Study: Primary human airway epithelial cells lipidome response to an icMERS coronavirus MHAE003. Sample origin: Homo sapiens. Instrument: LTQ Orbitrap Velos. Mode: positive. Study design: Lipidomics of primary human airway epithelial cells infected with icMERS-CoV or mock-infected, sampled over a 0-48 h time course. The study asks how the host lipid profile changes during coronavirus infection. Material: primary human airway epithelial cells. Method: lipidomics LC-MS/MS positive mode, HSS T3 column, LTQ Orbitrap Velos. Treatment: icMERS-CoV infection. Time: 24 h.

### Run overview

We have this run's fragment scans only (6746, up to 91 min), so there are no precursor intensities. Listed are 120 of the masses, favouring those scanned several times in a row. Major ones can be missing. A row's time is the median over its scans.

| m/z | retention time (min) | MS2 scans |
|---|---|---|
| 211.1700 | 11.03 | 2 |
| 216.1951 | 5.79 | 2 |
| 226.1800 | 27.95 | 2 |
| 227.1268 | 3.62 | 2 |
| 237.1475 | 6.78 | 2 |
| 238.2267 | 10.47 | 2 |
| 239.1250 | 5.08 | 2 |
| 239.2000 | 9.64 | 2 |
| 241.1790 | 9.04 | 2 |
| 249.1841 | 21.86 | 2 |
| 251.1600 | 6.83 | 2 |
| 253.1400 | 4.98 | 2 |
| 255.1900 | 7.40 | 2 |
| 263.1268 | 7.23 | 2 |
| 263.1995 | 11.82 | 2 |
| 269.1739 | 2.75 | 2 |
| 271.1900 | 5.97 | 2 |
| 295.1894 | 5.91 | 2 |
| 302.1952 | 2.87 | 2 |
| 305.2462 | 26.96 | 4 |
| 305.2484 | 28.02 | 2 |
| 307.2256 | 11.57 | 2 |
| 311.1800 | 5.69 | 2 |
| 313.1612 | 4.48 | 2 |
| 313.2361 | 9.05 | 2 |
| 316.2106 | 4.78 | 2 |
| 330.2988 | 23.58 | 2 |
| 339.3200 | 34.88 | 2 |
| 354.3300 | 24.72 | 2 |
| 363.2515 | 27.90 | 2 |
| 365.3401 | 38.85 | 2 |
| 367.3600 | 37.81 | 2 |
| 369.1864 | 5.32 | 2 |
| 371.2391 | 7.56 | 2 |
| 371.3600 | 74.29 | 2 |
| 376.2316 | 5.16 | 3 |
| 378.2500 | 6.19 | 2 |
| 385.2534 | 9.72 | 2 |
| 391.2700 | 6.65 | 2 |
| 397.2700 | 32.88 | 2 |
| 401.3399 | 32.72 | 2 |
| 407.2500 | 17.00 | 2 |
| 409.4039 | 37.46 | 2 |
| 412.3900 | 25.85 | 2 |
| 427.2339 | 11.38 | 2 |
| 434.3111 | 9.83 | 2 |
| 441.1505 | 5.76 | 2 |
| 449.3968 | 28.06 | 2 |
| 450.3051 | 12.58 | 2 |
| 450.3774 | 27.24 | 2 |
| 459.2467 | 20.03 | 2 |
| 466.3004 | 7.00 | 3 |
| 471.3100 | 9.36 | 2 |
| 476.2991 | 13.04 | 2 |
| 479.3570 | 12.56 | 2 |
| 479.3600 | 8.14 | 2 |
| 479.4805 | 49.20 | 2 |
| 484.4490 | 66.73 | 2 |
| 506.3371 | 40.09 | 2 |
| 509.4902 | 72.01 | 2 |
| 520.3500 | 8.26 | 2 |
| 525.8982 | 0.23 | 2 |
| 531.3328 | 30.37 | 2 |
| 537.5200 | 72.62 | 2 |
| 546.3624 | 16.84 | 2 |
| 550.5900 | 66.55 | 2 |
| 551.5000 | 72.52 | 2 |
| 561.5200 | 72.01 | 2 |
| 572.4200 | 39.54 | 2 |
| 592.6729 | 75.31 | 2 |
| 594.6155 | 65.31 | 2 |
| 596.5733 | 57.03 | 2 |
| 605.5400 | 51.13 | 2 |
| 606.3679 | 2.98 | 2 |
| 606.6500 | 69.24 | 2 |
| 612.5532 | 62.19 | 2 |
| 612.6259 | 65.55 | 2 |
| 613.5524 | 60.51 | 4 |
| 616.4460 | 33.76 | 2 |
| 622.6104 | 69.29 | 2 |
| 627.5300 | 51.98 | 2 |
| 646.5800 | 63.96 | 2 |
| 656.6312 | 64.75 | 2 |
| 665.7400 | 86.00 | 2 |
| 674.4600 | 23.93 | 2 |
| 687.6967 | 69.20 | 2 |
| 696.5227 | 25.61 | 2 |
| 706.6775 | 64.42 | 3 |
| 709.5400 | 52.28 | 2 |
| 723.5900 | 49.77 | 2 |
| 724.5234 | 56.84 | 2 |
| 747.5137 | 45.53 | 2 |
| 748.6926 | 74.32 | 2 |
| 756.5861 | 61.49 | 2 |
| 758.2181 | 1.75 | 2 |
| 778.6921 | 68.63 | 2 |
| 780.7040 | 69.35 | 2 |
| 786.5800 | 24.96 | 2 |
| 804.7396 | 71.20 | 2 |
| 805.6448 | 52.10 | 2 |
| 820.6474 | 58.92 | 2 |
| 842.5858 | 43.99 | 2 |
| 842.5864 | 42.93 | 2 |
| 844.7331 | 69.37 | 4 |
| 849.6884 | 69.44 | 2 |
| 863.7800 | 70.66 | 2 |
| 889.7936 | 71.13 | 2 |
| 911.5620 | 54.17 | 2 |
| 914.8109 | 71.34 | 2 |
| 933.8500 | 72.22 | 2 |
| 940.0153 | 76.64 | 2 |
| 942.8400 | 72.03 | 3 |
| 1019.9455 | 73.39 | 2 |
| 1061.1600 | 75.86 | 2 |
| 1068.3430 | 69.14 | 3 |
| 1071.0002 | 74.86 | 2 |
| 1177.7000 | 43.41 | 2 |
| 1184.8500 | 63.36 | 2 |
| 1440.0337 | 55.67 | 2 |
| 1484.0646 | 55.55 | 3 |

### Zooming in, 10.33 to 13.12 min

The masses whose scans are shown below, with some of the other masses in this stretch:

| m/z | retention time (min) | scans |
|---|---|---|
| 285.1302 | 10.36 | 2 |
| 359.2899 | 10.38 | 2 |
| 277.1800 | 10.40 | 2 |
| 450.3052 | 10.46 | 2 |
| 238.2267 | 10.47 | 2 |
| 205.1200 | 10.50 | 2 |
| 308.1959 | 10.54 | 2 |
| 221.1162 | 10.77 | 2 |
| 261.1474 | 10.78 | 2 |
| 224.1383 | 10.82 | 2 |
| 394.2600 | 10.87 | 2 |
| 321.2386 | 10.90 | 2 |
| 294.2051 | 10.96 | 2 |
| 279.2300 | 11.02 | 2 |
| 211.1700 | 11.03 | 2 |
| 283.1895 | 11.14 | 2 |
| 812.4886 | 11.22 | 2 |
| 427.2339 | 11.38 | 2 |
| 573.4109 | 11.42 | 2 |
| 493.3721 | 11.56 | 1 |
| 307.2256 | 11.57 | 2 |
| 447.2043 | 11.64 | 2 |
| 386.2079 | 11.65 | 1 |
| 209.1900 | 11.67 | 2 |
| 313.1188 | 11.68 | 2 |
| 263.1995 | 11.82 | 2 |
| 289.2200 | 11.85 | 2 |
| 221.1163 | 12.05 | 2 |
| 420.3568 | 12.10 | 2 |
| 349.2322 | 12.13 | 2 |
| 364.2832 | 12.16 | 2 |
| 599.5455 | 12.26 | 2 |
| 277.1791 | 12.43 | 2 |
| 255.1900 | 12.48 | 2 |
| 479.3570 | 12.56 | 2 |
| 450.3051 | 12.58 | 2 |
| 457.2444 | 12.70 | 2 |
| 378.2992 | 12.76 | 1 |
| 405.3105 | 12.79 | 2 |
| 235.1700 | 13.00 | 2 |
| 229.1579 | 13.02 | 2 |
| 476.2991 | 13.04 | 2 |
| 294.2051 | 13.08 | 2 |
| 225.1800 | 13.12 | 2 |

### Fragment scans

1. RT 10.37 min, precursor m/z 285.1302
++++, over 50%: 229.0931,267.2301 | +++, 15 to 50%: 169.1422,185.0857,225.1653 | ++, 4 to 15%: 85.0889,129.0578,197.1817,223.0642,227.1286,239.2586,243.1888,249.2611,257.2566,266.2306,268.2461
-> Ion formula C12H22NaO6+; adduct and structure open. This scan alone may not settle the call. Much of the strong signal is not assigned to this ion.

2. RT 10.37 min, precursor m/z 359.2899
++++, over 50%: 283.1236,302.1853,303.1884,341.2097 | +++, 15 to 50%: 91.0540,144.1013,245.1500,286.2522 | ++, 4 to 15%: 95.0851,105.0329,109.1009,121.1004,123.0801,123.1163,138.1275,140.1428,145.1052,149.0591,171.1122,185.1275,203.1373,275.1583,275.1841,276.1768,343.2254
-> Low-mass fragments fit 140.1428 C9H18N+, 138.1275 C9H16N+, 123.1163 C9H15+, 109.1009 C8H13+, 91.0540 C7H7+. Often a marker: 91.0540 (benzyl or tropylium); isomers are possible.

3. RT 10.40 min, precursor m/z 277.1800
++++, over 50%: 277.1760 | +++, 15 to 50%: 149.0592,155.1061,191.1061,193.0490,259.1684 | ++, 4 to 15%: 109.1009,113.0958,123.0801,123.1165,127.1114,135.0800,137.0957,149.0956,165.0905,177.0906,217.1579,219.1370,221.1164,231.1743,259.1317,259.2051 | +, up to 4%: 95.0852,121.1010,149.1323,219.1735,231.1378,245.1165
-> Losses from the precursor: CH2O2 to 231.1743, C2H6O to 231.1378. Low-mass fragments fit 149.1323 C11H17+, 123.1165 C9H15+, 121.1010 C9H13+, 109.1009 C8H13+, 95.0852 C7H11+.

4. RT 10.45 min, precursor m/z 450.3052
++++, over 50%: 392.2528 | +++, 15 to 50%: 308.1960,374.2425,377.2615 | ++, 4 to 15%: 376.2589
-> Unassigned.

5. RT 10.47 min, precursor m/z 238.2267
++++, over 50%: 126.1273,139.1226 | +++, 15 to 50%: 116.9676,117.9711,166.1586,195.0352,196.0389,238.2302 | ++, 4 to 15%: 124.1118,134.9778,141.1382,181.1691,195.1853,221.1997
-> Tentative composition C14H28N3+. Confidence 0.51.

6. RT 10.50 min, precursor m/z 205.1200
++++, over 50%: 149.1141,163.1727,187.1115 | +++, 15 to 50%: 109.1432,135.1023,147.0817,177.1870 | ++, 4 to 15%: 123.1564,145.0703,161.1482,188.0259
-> Ion formula C13H17O2+; adduct and structure open. This scan alone may not settle the call. Much of the strong signal is not assigned to this ion.

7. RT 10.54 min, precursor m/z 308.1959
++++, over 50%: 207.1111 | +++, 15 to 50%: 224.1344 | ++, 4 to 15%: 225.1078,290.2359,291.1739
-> Likely formula C16H25N3O3 ([M+H]+, ion C16H26N3O3+). This scan alone may not settle the call. Confidence 0.71.

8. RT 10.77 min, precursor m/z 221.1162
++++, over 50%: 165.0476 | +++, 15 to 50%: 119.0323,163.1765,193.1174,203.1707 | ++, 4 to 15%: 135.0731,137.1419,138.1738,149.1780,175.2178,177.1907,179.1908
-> Ion formula C13H17O3+; adduct and structure open. This scan alone may not settle the call. Much of the strong signal is not assigned to this ion.

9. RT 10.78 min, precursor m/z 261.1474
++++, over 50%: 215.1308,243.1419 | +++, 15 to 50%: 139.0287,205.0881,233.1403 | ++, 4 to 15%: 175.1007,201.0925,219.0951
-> Ion formula C16H21O3+; adduct and structure open. This scan alone may not settle the call. Much of the strong signal is not assigned to this ion.

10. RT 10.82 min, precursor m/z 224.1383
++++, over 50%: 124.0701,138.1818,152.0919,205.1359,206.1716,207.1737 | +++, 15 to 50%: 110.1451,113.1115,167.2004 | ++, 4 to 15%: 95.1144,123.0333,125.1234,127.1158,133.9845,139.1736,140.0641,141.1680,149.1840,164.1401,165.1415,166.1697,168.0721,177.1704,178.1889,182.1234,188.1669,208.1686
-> Ion formula C11H18N3O2+; adduct and structure open. This scan alone may not settle the call. Much of the strong signal is not assigned to this ion.

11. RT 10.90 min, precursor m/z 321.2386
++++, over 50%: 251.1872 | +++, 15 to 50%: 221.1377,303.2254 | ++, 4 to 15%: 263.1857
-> Ranked ion formulas (unconfirmed): C15H33N2O5+, score 0.43.

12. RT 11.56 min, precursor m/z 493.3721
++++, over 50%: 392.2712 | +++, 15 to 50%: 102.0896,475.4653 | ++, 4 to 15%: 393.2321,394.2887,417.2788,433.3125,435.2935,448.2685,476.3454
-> Ranked ion formulas (unconfirmed): C27H49N4O4+, score 0.34.

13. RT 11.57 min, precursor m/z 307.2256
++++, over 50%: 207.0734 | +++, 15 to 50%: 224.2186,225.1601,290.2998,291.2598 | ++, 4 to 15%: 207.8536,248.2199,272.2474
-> Tentative composition C19H31O3+. Another ion of the same compound would help confirm this. Much of the strong signal is not assigned to this ion.

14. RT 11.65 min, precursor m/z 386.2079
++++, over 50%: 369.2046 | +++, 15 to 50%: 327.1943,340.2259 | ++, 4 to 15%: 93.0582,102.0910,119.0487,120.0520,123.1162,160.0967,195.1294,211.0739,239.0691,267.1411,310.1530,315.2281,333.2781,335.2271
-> Low-mass fragments fit 160.0967 C7H14NO3+, 123.1162 C9H15+.

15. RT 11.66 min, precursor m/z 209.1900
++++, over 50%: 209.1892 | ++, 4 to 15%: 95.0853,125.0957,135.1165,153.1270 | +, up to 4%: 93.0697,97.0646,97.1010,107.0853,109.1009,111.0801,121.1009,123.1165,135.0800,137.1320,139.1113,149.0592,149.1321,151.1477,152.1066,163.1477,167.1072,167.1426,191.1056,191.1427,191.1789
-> Ion formula C14H25O+; adduct and structure open. Confidence 1.00.

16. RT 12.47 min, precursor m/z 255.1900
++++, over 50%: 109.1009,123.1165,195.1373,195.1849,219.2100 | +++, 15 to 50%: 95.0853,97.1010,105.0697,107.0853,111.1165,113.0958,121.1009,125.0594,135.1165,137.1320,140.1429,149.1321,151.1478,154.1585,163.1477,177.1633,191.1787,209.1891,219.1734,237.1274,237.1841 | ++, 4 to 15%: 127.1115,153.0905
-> Low-mass fragments fit 135.1165 C10H15+, 123.1165 C9H15+, 121.1009 C9H13+, 109.1009 C8H13+, 95.0853 C7H11+.

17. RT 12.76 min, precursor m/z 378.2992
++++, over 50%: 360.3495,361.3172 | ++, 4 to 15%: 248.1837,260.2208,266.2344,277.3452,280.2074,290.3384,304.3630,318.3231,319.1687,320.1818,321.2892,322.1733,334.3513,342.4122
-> Tentative composition C23H40NO3+. Much of the strong signal is not assigned to this ion.

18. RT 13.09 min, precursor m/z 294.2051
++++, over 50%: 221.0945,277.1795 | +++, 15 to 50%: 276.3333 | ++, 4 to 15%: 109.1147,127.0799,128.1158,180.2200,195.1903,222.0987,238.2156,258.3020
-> Ion formula C17H28NO3+; adduct and structure open. Confidence 0.99.

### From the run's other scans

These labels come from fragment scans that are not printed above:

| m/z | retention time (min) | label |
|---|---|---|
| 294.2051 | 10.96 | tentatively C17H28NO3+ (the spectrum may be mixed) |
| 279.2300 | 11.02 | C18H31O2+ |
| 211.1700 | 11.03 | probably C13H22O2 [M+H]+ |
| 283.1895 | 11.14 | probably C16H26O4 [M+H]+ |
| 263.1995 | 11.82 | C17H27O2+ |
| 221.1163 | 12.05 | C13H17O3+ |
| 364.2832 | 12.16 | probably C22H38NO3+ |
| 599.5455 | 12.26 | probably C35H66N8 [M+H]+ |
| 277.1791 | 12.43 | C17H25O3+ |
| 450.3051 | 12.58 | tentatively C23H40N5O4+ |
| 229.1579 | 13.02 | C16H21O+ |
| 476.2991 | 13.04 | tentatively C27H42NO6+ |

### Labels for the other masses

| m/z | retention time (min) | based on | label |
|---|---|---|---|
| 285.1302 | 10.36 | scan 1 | probably C12H22NaO6+ (the spectrum may be mixed) |
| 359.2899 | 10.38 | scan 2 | unknown |
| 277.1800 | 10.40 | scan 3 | unknown |
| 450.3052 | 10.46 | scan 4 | unknown |
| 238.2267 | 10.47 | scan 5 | tentatively C14H28N3+ |
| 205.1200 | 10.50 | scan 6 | probably C13H17O2+ (the spectrum may be mixed) |
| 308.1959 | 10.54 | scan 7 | probably C16H25N3O3 [M+H]+ |
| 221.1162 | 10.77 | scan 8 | probably C13H17O3+ (the spectrum may be mixed) |
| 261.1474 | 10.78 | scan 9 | probably C16H21O3+ (the spectrum may be mixed) |
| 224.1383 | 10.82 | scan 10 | probably C11H18N3O2+ (the spectrum may be mixed) |
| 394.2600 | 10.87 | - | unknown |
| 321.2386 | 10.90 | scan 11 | unknown |
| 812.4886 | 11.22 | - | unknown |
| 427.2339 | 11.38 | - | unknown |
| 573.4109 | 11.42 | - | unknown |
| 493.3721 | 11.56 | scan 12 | unknown |
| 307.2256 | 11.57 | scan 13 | tentatively C19H31O3+ (the spectrum may be mixed) |
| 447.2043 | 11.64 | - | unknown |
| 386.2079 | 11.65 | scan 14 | unknown |
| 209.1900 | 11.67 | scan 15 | C14H25O+ |
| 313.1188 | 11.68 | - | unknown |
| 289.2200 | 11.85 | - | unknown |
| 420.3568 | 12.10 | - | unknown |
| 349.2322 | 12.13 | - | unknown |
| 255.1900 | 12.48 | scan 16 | unknown |
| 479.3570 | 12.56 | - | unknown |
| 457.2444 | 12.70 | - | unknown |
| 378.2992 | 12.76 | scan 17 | tentatively C23H40NO3+ (the spectrum may be mixed) |
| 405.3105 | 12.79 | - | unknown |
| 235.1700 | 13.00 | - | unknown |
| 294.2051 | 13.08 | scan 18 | C17H28NO3+ |
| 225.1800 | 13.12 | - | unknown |